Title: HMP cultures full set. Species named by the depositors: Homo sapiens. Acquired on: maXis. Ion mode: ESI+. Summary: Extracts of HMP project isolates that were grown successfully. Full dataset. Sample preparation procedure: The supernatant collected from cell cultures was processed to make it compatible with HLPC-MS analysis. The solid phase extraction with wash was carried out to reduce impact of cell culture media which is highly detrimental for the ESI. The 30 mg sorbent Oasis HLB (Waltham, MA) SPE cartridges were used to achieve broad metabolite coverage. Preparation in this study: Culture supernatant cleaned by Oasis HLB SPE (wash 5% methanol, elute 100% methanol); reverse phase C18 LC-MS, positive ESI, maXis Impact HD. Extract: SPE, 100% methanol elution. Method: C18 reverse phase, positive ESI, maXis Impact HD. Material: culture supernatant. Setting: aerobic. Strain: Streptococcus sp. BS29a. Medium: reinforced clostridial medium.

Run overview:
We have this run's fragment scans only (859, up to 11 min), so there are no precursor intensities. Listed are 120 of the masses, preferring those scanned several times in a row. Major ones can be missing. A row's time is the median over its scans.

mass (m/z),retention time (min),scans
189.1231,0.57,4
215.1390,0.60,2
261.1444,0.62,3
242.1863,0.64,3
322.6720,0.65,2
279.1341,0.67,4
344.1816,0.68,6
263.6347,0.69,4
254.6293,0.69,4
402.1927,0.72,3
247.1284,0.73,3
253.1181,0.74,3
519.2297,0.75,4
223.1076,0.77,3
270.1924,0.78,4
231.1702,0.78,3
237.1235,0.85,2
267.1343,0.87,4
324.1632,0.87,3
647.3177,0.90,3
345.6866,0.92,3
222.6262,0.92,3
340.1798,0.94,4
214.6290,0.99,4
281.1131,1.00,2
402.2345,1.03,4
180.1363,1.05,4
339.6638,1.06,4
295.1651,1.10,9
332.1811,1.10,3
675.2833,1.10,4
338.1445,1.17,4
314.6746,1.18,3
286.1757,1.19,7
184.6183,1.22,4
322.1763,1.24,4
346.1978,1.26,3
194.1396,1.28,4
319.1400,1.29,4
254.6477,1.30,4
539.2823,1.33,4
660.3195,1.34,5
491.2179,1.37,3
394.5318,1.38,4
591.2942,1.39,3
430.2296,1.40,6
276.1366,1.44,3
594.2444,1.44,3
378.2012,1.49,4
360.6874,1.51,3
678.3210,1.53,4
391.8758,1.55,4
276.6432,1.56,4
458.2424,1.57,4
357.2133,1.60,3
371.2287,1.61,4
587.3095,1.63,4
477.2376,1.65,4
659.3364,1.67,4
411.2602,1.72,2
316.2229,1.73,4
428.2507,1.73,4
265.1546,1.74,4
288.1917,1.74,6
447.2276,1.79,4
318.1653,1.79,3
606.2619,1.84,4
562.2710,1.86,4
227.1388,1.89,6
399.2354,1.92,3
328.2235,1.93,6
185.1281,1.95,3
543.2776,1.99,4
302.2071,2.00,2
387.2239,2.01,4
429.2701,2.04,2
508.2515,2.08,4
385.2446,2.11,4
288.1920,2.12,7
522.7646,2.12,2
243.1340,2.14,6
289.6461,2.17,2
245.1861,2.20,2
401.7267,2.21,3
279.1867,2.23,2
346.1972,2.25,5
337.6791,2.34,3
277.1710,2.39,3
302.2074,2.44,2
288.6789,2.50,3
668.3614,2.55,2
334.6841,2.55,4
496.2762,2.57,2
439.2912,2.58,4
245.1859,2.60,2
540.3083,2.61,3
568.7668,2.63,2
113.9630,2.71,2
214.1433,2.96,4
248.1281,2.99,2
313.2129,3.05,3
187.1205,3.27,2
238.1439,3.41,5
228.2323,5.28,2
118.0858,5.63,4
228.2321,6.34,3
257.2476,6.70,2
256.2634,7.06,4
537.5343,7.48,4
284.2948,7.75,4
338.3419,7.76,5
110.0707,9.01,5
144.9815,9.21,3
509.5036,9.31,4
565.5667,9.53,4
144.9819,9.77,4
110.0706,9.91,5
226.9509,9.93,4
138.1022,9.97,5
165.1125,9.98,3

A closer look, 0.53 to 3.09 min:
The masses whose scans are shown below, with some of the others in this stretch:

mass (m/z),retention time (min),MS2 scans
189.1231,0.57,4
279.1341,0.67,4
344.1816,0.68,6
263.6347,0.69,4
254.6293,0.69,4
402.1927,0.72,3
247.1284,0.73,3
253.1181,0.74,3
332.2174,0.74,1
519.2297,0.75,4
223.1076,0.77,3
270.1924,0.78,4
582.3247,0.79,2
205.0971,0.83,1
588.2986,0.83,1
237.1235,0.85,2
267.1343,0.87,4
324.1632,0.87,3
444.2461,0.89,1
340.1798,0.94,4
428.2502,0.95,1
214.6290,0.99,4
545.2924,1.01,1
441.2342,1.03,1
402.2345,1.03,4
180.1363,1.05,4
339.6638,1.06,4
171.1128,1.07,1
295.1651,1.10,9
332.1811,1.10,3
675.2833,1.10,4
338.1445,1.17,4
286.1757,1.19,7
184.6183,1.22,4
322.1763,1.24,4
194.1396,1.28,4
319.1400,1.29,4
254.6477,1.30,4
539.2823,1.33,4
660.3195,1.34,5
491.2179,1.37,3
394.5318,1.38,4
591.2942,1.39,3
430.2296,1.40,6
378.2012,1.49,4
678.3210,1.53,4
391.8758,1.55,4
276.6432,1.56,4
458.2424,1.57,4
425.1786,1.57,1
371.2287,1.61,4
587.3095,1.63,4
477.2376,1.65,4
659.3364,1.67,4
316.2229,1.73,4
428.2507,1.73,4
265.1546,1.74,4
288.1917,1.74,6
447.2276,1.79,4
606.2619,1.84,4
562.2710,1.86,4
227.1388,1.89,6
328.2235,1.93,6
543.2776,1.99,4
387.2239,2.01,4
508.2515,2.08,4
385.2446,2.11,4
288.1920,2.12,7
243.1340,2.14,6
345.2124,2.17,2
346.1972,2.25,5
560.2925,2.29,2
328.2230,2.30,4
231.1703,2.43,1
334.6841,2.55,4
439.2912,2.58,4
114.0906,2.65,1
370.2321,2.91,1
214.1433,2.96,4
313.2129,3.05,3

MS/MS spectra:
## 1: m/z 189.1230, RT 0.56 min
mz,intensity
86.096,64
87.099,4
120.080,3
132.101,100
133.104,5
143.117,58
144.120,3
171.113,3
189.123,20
Likely formula C8H16N2O3 ([M+H]+, ion C8H17N2O3+).
Fragment ions:
  86.096 = C5H12N+
  132.101 = C6H14NO2+
  143.117 = C7H15N2O+
  189.123 = precursor
Candidates for C8H16N2O3 [M+H]+, with the chance of each:
  0.15 Gly-Ile, CCC(C)C(NC(=O)CN)C(=O)O
  0.12 Gly-Leu, CC(C)CC(NC(=O)CN)C(=O)O
  0.73 something else

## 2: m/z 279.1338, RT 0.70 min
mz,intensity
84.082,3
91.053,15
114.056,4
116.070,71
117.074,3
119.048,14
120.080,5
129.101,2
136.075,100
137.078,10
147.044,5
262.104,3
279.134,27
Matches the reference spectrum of tyrosyl-proline. Formula C14H18N2O4, ion [M+H]+, structure Oc1ccc(CC(N)C(=O)N2CCCC2C(=O)O)cc1. Compound class: Organic acids and derivatives > Carboxylic acids and derivatives.
Fragment ions:
  84.082 = C5H10N+
  91.053 = C7H7+ benzyl/tropylium
  114.056 = C5H8NO2+ from *N1CCCC1C(=O)O
  116.070 = C5H10NO2+ from *N1CCCC1C(=O)O
  119.048 = C8H7O+
  120.080 = C8H10N+ phenylalanine immonium
  136.075 = C8H10NO+ tyrosine immonium
  147.044 = C9H7O2+
  279.134 = precursor

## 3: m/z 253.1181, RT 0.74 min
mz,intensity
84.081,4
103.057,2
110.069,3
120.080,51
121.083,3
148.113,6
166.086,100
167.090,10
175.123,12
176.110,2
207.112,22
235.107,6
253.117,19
Level 3: C12H16N2O4 | [M+H]+ | Ser-phe or isomer | NC(CO)C(=O)NC(Cc1ccccc1)C(=O)O. Compound class: Organic acids and derivatives > Carboxylic acids and derivatives.
Fragment ions:
  84.081 = C5H10N+
  120.080 = C8H10N+
  166.086 = C9H12NO2+
  207.112 = C11H15N2O2+
  235.107 = C12H15N2O3+
  253.117 = precursor

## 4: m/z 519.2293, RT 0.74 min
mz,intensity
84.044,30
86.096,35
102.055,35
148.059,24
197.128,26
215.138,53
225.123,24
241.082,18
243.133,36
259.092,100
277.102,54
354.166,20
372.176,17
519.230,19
Likely formula C21H34N4O11 ([M+H]+, ion C21H35N4O11+). Likely class: Polypeptides.
Fragment ions:
  84.044 = C4H6NO+
  86.096 = C5H12N+
  102.055 = C4H8NO2+
  148.059 = C5H10NO4+
  197.128 = C10H17N2O2+
  215.138 = C10H19N2O3+
  225.123 = C11H17N2O3+
  241.082 = C10H13N2O5+
  243.133 = C11H19N2O4+
  259.092 = C10H15N2O6+
  277.102 = C10H17N2O7+
  354.166 = C16H24N3O6+
  372.176 = C16H26N3O7+
  519.230 = precursor
Candidates for C21H34N4O11 [M+H]+, with the chance of each:
  0.15 CC(C)CC(NC(=O)C(N)CCC(=O)O)C(=O)NC(CCC(=O)O)C(=O)NC(CCC(=O)O)C(=O)O (in silico)
  0.85 something else

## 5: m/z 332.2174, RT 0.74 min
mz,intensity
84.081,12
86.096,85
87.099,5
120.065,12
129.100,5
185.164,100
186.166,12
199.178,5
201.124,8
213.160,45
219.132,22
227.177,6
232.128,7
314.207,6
Likely formula C15H29N3O5 ([M+H]+, ion C15H30N3O5+).
Fragment ions:
  84.081 = C5H10N+
  86.096 = C5H12N+
  120.065 = C4H10NO3+
  185.164 = C10H21N2O+
  201.124 = C9H17N2O3+
  213.160 = C11H21N2O2+
  219.132 = C9H19N2O4+
  232.128 = C9H18N3O4+
  314.207 = C15H28N3O4+
Candidates for C15H29N3O5 [M+H]+, with the chance of each:
  0.09 Leu-Val-Thr, CC(C)CC(N)C(=O)NC(C(=O)NC(C(=O)O)C(C)O)C(C)C
  0.05 Val-Leu-Thr, CC(C)CC(NC(=O)C(N)C(C)C)C(=O)NC(C(=O)O)C(C)O
  0.04 Ile-Val-Thr, CCC(C)C(N)C(=O)NC(C(=O)NC(C(=O)O)C(C)O)C(C)C
  0.82 something else

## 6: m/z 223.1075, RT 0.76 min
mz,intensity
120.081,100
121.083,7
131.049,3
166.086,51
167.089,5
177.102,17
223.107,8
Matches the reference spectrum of Glycyl-L-phenylalanine. Formula C11H14N2O3, ion [M+H]+, structure NCC(=O)NC(Cc1ccccc1)C(=O)O.
Fragment ions:
  120.081 = C8H10N+ phenylalanine immonium
  131.049 = C9H7O+
  166.086 = C9H12NO2+ from *NC(Cc1ccccc1)C(=O)O
  177.102 = C10H13N2O+
  223.107 = precursor

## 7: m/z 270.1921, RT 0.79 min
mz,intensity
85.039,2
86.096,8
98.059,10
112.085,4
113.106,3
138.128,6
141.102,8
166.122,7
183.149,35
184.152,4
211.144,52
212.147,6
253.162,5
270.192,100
Likely formula C12H23N5O2 ([M+H]+, ion C12H24N5O2+). Likely class: Carboxylic acids and derivatives.
Fragment ions:
  86.096 = C5H12N+
  98.059 = C5H8NO+
  113.106 = C6H13N2+
  138.128 = C9H16N+
  141.102 = C7H13N2O+
  166.122 = C10H16NO+
  183.149 = C10H19N2O+
  211.144 = C11H19N2O2+
  270.192 = precursor
Candidates for C12H23N5O2 [M+H]+, with the chance of each:
  0.44 cyclo(L-Leu-Arg), CC(C)CC1NC(=O)C(CCCNC(=N)N)NC1=O
  0.07 CCC(C)C1NC(=O)C(CCCNC(=N)N)NC1=O (in silico)
  0.49 something else

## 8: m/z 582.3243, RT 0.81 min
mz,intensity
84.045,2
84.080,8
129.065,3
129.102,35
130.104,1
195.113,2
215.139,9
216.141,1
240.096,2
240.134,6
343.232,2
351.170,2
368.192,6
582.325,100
Likely formula C26H43N7O8 ([M+H]+, ion C26H44N7O8+). Likely class: Polypeptides.
Fragment ions:
  84.045 = C4H6NO+
  84.080 = C5H10N+
  129.065 = C5H9N2O2+
  129.102 = C6H13N2O+
  195.113 = C10H15N2O2+
  215.139 = C10H19N2O3+
  240.096 = C10H14N3O4+
  343.232 = C16H31N4O4+
  368.192 = C16H26N5O5+
  582.325 = precursor

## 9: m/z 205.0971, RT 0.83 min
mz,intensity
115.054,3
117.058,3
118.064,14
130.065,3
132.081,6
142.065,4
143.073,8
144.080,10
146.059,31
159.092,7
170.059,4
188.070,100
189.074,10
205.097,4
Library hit: Tryptophan; C11H12N2O2; [M+H]+; NC(Cc1c[nH]c2ccccc12)C(=O)O. Alternative with the same formula: O=C(O)CNCc1c[nH]c2ccccc12. Class: Organoheterocyclic compounds / Indoles and derivatives.
Fragment ions:
  115.054 = C9H7+
  118.064 = C8H8N+
  130.065 = C9H8N+
  132.081 = C9H10N+
  142.065 = C10H8N+
  144.080 = C10H10N+
  146.059 = C9H8NO+
  159.092 = C10H11N2+
  170.059 = C11H8NO+
  188.070 = C11H10NO2+
  205.097 = precursor

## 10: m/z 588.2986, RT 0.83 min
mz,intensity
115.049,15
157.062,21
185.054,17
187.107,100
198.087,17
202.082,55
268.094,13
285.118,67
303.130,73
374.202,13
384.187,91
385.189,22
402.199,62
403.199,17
Likely formula C24H41N7O10 ([M+H]+, ion C24H42N7O10+). Likely class: Carboxylic acids and derivatives.
Fragment ions:
  115.049 = C4H7N2O2+
  157.062 = C9H7N3+•
  185.054 = C7H9N2O4+
  187.107 = C8H15N2O3+
  198.087 = C8H12N3O3+
  303.130 = C11H19N4O6+

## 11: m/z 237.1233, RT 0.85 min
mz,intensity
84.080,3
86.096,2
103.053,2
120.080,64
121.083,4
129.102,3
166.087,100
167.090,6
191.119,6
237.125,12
Likely formula C12H16N2O3 ([M+H]+, ion C12H17N2O3+). Likely class: Carboxylic acids and derivatives.
Fragment ions:
  120.080 = C8H10N+
  166.087 = C9H12NO2+
  237.125 = precursor
Candidates for C12H16N2O3 [M+H]+, with the chance of each:
  0.30 Ala-phe, CC(N)C(=O)NC(Cc1ccccc1)C(=O)O
  0.70 something else

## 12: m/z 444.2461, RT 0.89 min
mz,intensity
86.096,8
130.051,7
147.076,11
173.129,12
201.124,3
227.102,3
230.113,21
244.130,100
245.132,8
Likely formula C19H33N5O7 ([M+H]+, ion C19H34N5O7+).
Fragment ions:
  86.096 = C5H12N+
  130.051 = C5H8NO3+
  147.076 = C5H11N2O3+
  173.129 = C8H17N2O2+
  230.113 = C9H16N3O4+
Candidates for C19H33N5O7 [M+H]+, with the chance of each:
  0.13 CCC(C)C(NC(=O)C(N)CO)C(=O)N1CCCC1C(=O)NC(CCC(N)=O)C(=O)O (in silico)
  0.06 CC(C)CC(NC(=O)C(N)CO)C(=O)N1CCCC1C(=O)NC(CCC(N)=O)C(=O)O (in silico)
  0.81 something else

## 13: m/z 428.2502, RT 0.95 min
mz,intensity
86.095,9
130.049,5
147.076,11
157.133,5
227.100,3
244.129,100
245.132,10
Likely formula C19H33N5O6 ([M+H]+, ion C19H34N5O6+). Likely class: Polypeptides.
Fragment ions:
  86.095 = C5H12N+
  130.049 = C5H8NO3+
  147.076 = C5H11N2O3+
  157.133 = C8H17N2O+
Candidates for C19H33N5O6 [M+H]+, with the chance of each:
  0.14 CCC(C)C(NC(=O)C(C)N)C(=O)N1CCCC1C(=O)NC(CCC(N)=O)C(=O)O (in silico)
  0.09 CC(C)CC(NC(=O)C(C)N)C(=O)N1CCCC1C(=O)NC(CCC(N)=O)C(=O)O (in silico)
  0.77 something else

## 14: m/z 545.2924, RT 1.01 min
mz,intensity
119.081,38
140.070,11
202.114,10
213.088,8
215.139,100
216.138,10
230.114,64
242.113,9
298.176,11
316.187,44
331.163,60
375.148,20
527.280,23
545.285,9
Likely formula C23H40N6O9 ([M+H]+, ion C23H41N6O9+).
Fragment ions:
  119.081 = C4H11N2O2+
  140.070 = C7H10NO2+
  213.088 = C10H9N6+
  215.139 = C10H19N2O3+
  216.138 = C14H18NO+
  230.114 = C9H16N3O4+
  242.113 = C10H16N3O4+
  298.176 = C14H24N3O4+
  331.163 = C15H25NO7+•
  375.148 = C14H23N4O8+
  527.280 = C23H39N6O8+
  545.285 = precursor
Candidates for C23H40N6O9 [M+H]+, with the chance of each:
  0.22 CC(C)C(NC(=O)C1CCCN1C(=O)C(NC(=O)C(CCC(N)=O)NC(=O)C(N)C(C)O)C(C)O)C(=O)O (in silico)
  0.78 something else

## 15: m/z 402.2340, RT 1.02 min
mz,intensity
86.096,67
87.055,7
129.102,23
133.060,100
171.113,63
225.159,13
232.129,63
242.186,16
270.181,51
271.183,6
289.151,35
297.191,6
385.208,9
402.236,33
Likely formula C17H31N5O6 ([M+H]+, ion C17H32N5O6+).
Fragment ions:
  86.096 = C5H12N+
  87.055 = C3H7N2O+
  129.102 = C6H13N2O+
  133.060 = C4H9N2O3+
  171.113 = C8H15N2O2+
  225.159 = C12H21N2O2+
  232.129 = C9H18N3O4+
  242.186 = C12H24N3O2+
  270.181 = C13H24N3O3+
  297.191 = C14H25N4O3+
  385.208 = C17H29N4O6+
  402.236 = precursor
Candidates for C17H31N5O6 [M+H]+, with the chance of each:
  0.07 CCC(C)C(N)C(=O)NCC(=O)NC(C(=O)NC(CC(N)=O)C(=O)O)C(C)C (in silico)
  0.05 CC(C)CC(N)C(=O)NCC(=O)NC(C(=O)NC(CC(N)=O)C(=O)O)C(C)C (in silico)
  0.88 something else

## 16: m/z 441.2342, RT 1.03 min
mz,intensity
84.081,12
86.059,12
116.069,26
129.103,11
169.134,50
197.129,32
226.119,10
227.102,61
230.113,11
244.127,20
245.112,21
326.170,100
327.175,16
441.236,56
Likely formula C20H32N4O7 ([M+H]+, ion C20H33N4O7+).
Fragment ions:
  84.081 = C5H10N+
  86.059 = C4H8NO+
  169.134 = C9H17N2O+
  197.129 = C10H17N2O2+
  227.102 = C10H15N2O4+
  230.113 = C9H16N3O4+
  244.127 = C10H18N3O4+
  245.112 = C10H17N2O5+
  326.170 = C15H24N3O5+
  441.236 = precursor
Candidates for C20H32N4O7 [M+H]+, with the chance of each:
  0.14 CC(C)C(NC(=O)C1CCCN1)C(=O)NC(CCC(=O)O)C(=O)N1CCCC1C(=O)O (in silico)
  0.86 something else

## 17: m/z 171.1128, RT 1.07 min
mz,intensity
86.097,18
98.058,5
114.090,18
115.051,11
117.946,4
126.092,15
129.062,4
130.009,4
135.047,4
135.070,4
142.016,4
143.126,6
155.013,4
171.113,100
Likely formula C8H14N2O2 ([M+H]+, ion C8H15N2O2+). Likely class: Carboxylic acids and derivatives.
Fragment ions:
  86.097 = C5H12N+
  98.058 = C5H8NO+
  114.090 = C6H12NO+
  126.092 = C7H12NO+
  171.113 = precursor
Candidates for C8H14N2O2 [M+H]+, with the chance of each:
  0.34 Levetiracetam, CCC(C(N)=O)N1CCCC1=O
  0.04 1-butylpiperazine-2,5-dione, CCCCN1CC(=O)NCC1=O
  0.62 something else

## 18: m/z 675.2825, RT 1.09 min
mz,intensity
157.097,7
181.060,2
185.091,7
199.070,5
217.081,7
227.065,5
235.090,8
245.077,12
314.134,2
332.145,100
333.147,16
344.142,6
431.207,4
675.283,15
Likely formula C27H42N6O14 ([M+H]+, ion C27H43N6O14+). Likely class: Polypeptides.
Fragment ions:
  157.097 = C7H13N2O2+
  185.091 = C8H13N2O3+
  199.070 = C8H11N2O4+
  227.065 = C9H11N2O5+
  332.145 = C13H22N3O7+

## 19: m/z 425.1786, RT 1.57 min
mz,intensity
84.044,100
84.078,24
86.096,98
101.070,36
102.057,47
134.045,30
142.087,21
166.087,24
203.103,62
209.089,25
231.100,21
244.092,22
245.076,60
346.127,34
By mass alone: 142.087 C7H12NO2+, 101.070 C4H9N2O+, 86.096 C5H12N+, 84.044 C4H6NO+. Often a marker: 86.096 (leucine or isoleucine immonium), 84.044 (glutamate or glutamine fragment); isomers are possible.

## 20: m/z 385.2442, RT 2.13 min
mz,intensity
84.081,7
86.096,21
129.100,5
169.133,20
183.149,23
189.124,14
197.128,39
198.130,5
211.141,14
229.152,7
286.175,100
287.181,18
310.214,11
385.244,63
Likely formula C18H32N4O5 ([M+H]+, ion C18H33N4O5+). Likely class: Polypeptides.
Fragment ions:
  84.081 = C5H10N+
  86.096 = C5H12N+
  169.133 = C9H17N2O+
  183.149 = C10H19N2O+
  189.124 = C8H17N2O3+
  197.128 = C10H17N2O2+
  211.141 = C6H19N4O4+
  229.152 = C11H21N2O3+
  286.175 = C13H24N3O4+
  385.244 = precursor
Candidates for C18H32N4O5 [M+H]+, with the chance of each:
  0.15 CC(C)CC(NC(=O)C1CCCN1C(=O)C(N)C(C)C)C(=O)NCC(=O)O (in silico)
  0.04 CCC(C)C(NC(=O)C1CCCN1C(=O)C(N)C(C)C)C(=O)NCC(=O)O (in silico)
  0.81 something else

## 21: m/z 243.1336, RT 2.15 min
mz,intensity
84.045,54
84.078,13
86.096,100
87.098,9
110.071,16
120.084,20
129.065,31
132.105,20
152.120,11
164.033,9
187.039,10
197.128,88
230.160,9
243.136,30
Likely formula C11H18N2O4 ([M+H]+, ion C11H19N2O4+). Likely class: Carboxylic acids and derivatives.
Fragment ions:
  84.045 = C4H6NO+
  86.096 = C5H12N+
  129.065 = C5H9N2O2+
  197.128 = C10H17N2O2+
Candidates for C11H18N2O4 [M+H]+, with the chance of each:
  0.15 Pyroglutamylleucine, CC(C)CC(NC(=O)C1CCC(=O)N1)C(=O)O
  0.06 2-[(5-oxopyrrolidine-2-carbonyl)amino]hexanoic acid, CCCCC(NC(=O)C1CCC(=O)N1)C(=O)O
  0.04 PyroglutamylIsoleucine, CCC(C)C(NC(=O)C1CCC(=O)N1)C(=O)O
  0.75 something else

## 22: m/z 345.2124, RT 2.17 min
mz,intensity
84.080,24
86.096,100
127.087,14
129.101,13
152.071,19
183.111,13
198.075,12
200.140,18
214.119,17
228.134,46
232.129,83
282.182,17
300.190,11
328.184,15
Ion formula probably C15H29N4O5+.
Fragment ions:
  84.080 = C5H10N+
  86.096 = C5H12N+
  127.087 = C6H11N2O+
  129.101 = C6H13N2O+
  152.071 = C8H10NO2+
  183.111 = C9H15N2O2+
  198.075 = C9H12NO4+
  214.119 = C9H16N3O3+
  228.134 = C10H18N3O3+
  232.129 = C9H18N3O4+
  282.182 = C14H24N3O3+
  300.190 = C14H26N3O4+
  328.184 = C15H26N3O5+

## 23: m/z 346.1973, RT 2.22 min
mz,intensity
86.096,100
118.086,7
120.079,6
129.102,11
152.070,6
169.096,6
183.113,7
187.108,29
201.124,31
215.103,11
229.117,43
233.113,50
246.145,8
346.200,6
Likely formula C15H27N3O6 ([M+H]+, ion C15H28N3O6+). Likely class: Polypeptides.
Fragment ions:
  86.096 = C5H12N+
  118.086 = C5H12NO2+
  120.079 = C8H10N+
  129.102 = C6H13N2O+
  152.070 = C8H10NO2+
  169.096 = C8H13N2O2+
  183.113 = C9H15N2O2+
  187.108 = C8H15N2O3+
  201.124 = C12H15N3+•
  215.103 = C9H15N2O4+
  229.117 = C10H17N2O4+
  233.113 = C9H17N2O5+
  346.200 = precursor
Candidates for C15H27N3O6 [M+H]+, with the chance of each:
  0.48 Ile-Asp-Val, CCC(C)C(N)C(=O)NC(CC(=O)O)C(=O)NC(C(=O)O)C(C)C
  0.17 Leu-Asp-Val, CC(C)CC(N)C(=O)NC(CC(=O)O)C(=O)NC(C(=O)O)C(C)C
  0.35 something else

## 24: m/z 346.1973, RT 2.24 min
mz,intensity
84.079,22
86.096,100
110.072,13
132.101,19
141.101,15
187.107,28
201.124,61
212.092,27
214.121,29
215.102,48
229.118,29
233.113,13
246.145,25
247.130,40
Likely formula C15H27N3O6 ([M+H]+, ion C15H28N3O6+).
Fragment ions:
  84.079 = C5H10N+
  86.096 = C5H12N+
  110.072 = C5H8N3+
  132.101 = C6H14NO2+
  141.101 = C7H13N2O+
  187.107 = C8H15N2O3+
  201.124 = C9H17N2O3+
  212.092 = C10H14NO4+
  214.121 = C14H16NO+
  215.102 = C9H15N2O4+
  229.118 = C10H17N2O4+
  233.113 = C9H17N2O5+
  247.130 = C13H17N3O2+•
Candidates for C15H27N3O6 [M+H]+, with the chance of each:
  0.06 Val-Asp-Ile, CCC(C)C(NC(=O)C(CC(=O)O)NC(=O)C(N)C(C)C)C(=O)O
  0.04 Val-Asp-Leu, CC(C)CC(NC(=O)C(CC(=O)O)NC(=O)C(N)C(C)C)C(=O)O
  0.03 Asp-Leu-Val, CC(C)CC(NC(=O)C(N)CC(=O)O)C(=O)NC(C(=O)O)C(C)C
  0.87 something else

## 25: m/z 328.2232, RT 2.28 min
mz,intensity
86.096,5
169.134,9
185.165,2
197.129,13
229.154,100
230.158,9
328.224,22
Likely formula C16H29N3O4 ([M+H]+, ion C16H30N3O4+). Likely class: Carboxylic acids and derivatives.
Fragment ions:
  86.096 = C5H12N+
  169.134 = C9H17N2O+
  197.129 = C10H17N2O2+
  229.154 = C11H21N2O3+
  328.224 = precursor
Candidates for C16H29N3O4 [M+H]+, with the chance of each:
  0.50 Diprotin B, CC(C)CC(NC(=O)C1CCCN1C(=O)C(N)C(C)C)C(=O)O
  0.31 CCC(C)C(NC(=O)C1CCCN1C(=O)C(N)C(C)C)C(=O)O
  0.19 something else

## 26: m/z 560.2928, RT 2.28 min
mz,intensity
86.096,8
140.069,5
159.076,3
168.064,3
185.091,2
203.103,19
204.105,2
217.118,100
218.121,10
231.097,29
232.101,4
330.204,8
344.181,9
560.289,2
Likely formula C24H41N5O10 ([M+H]+, ion C24H42N5O10+). Likely class: Polypeptides.
Fragment ions:
  86.096 = C5H12N+
  140.069 = C7H10NO2+
  203.103 = C8H15N2O4+
  217.118 = C9H17N2O4+
  231.097 = C9H15N2O5+
  330.204 = C20H28NO3+
  344.181 = C15H26N3O6+
  560.289 = precursor
Candidates for C24H41N5O10 [M+H]+, with the chance of each:
  0.12 CCC(C)C(NC(=O)C(CCC(=O)O)NC(=O)C(N)C(C)O)C(=O)N1CCCC1C(=O)NC(C(=O)O)C(C)O (in silico)
  0.07 CC(C)CC(NC(=O)C(CCC(=O)O)NC(=O)C(N)C(C)O)C(=O)N1CCCC1C(=O)NC(C(=O)O)C(C)O (in silico)
  0.81 something else

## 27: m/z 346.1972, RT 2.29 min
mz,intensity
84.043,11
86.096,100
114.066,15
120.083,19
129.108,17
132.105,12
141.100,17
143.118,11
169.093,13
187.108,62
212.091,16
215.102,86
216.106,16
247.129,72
Composition C15H28N3O6+; not identified further.
Fragment ions:
  86.096 = C5H12N+
  114.066 = C4H8N3O+
  143.118 = C7H15N2O+
  187.108 = C8H15N2O3+
  212.091 = C10H14NO4+
  215.102 = C9H15N2O4+
  247.129 = C10H19N2O5+
Candidates for C15H27N3O6 [M+H]+, with the chance of each:
  0.09 Leu-Asp-Val, CC(C)CC(N)C(=O)NC(CC(=O)O)C(=O)NC(C(=O)O)C(C)C
  0.07 Val-Asp-Ile, CCC(C)C(NC(=O)C(CC(=O)O)NC(=O)C(N)C(C)C)C(=O)O
  0.06 Ile-Asp-Val, CCC(C)C(N)C(=O)NC(CC(=O)O)C(=O)NC(C(=O)O)C(C)C
  0.78 something else

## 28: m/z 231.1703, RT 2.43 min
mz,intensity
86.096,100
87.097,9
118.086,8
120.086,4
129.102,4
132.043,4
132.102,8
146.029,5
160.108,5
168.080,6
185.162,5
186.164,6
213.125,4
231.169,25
Ion formula probably C11H23N2O3+. May be an in-source fragment.
Fragment ions:
  86.096 = C5H12N+
  118.086 = C5H12NO2+
  132.102 = C6H14NO2+
  231.169 = precursor

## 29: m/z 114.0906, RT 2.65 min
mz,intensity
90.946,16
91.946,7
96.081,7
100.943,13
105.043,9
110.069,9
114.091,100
Ion formula probably C6H12NO+. May be an in-source fragment.

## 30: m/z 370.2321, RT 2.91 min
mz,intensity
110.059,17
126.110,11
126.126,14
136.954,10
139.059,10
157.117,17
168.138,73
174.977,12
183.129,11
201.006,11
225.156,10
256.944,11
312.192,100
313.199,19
By mass alone: 126.126 C8H16N+.

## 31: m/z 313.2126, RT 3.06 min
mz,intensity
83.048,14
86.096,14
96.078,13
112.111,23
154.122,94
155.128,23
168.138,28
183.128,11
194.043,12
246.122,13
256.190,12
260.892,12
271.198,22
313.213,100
Ion formula probably C16H29N2O4+.
Fragment ions:
  83.048 = C5H7O+
  86.096 = C5H12N+
  112.111 = C7H14N+
  154.122 = C9H16NO+
  168.138 = C10H18NO+
  256.190 = C14H26NO3+
  313.213 = precursor

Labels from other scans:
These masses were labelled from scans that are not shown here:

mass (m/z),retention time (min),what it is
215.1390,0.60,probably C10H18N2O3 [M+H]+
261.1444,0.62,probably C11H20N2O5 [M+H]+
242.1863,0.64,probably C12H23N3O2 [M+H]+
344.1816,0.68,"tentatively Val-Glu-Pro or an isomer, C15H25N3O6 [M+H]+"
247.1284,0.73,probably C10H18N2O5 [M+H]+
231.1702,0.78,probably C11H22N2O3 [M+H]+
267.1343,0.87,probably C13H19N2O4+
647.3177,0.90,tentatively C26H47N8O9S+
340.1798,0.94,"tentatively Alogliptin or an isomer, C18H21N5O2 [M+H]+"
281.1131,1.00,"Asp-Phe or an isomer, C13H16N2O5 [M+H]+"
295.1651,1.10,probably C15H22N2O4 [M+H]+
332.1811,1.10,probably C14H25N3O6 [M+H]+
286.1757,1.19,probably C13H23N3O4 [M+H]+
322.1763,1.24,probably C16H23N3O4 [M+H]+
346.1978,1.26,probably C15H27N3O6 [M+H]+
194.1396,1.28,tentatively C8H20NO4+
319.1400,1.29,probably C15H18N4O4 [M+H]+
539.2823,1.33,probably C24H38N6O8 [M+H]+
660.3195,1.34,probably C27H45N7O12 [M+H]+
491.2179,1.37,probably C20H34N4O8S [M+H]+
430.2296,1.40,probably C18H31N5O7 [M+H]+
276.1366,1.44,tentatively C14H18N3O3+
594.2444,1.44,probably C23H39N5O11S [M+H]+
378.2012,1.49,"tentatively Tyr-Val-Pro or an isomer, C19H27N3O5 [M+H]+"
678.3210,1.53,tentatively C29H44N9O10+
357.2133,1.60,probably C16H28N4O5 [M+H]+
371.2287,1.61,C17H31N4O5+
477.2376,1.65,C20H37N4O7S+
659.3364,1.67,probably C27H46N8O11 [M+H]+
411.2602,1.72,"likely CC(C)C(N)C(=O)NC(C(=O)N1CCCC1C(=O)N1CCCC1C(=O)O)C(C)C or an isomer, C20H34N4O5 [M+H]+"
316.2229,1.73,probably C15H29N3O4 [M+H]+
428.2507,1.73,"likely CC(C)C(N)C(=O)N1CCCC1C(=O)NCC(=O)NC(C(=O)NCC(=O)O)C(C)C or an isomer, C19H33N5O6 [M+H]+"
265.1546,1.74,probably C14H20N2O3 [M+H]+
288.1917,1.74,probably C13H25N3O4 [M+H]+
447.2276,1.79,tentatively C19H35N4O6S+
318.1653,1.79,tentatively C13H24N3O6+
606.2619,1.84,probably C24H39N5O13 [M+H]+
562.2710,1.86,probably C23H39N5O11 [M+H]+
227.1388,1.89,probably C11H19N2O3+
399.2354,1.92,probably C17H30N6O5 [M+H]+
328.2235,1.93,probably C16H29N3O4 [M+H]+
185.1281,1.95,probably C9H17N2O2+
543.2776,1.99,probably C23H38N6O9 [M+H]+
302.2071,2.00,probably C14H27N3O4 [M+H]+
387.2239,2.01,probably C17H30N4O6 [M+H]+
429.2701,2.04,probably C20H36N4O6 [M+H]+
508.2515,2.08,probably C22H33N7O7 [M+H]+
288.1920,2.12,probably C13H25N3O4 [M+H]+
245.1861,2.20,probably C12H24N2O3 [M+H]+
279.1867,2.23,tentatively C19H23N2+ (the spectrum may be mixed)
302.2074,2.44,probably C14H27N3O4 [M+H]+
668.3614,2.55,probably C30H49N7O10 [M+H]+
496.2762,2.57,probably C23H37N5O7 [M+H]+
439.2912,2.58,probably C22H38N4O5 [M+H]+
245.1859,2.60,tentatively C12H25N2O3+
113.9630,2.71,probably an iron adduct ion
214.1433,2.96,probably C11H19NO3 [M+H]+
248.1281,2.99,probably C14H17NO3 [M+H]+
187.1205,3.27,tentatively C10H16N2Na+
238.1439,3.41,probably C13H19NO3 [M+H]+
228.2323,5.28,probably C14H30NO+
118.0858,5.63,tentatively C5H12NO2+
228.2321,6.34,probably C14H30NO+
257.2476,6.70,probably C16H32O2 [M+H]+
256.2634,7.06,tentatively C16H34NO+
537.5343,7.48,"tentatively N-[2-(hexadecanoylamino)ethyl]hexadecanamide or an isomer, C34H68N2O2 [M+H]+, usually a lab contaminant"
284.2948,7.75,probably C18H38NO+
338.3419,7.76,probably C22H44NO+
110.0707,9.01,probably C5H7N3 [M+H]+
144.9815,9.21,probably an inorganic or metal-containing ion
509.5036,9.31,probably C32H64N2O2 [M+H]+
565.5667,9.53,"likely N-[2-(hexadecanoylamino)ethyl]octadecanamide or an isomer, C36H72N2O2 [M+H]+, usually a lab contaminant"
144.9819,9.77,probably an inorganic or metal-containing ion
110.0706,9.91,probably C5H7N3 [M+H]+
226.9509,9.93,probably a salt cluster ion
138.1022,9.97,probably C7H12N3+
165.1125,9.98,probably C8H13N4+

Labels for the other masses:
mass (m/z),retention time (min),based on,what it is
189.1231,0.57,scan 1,probably C8H16N2O3 [M+H]+
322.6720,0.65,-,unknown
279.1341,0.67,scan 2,"putatively tyrosyl-proline, C14H18N2O4 [M+H]+"
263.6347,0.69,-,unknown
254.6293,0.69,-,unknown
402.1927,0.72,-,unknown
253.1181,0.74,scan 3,"tentatively Ser-phe or an isomer, C12H16N2O4 [M+H]+"
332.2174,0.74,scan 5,probably C15H29N3O5 [M+H]+
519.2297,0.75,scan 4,probably C21H34N4O11 [M+H]+
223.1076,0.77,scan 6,"putatively Glycyl-L-phenylalanine, C11H14N2O3 [M+H]+"
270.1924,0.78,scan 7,probably C12H23N5O2 [M+H]+
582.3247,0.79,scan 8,probably C26H43N7O8 [M+H]+
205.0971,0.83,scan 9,"putatively Tryptophan or an isomer, C11H12N2O2 [M+H]+"
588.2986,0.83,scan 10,probably C24H41N7O10 [M+H]+
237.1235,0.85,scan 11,probably C12H16N2O3 [M+H]+
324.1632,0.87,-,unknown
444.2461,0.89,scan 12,probably C19H33N5O7 [M+H]+
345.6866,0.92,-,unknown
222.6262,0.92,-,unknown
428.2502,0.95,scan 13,probably C19H33N5O6 [M+H]+
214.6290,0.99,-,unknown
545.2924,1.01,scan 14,probably C23H40N6O9 [M+H]+
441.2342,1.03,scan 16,probably C20H32N4O7 [M+H]+
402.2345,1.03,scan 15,probably C17H31N5O6 [M+H]+
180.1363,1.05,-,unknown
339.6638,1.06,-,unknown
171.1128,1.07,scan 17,probably C8H14N2O2 [M+H]+
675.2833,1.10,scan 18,probably C27H42N6O14 [M+H]+
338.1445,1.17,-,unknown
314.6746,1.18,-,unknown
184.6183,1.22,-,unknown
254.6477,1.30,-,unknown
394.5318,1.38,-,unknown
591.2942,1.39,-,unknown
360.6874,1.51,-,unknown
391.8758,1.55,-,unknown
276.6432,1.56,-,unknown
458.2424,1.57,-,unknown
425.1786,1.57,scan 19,unknown
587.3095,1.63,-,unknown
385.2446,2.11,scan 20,probably C18H32N4O5 [M+H]+
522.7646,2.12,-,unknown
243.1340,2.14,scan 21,probably C11H18N2O4 [M+H]+
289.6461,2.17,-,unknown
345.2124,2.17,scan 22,tentatively C15H29N4O5+
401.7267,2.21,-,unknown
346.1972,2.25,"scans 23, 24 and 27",probably C15H27N3O6 [M+H]+
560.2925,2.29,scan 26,probably C24H41N5O10 [M+H]+
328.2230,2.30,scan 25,probably C16H29N3O4 [M+H]+
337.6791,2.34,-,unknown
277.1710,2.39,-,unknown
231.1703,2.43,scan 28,tentatively C11H23N2O3+
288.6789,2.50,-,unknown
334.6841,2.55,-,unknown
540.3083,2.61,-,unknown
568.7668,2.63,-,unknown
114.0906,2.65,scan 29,tentatively C6H12NO+
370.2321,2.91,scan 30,unknown
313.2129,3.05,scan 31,tentatively C16H29N2O4+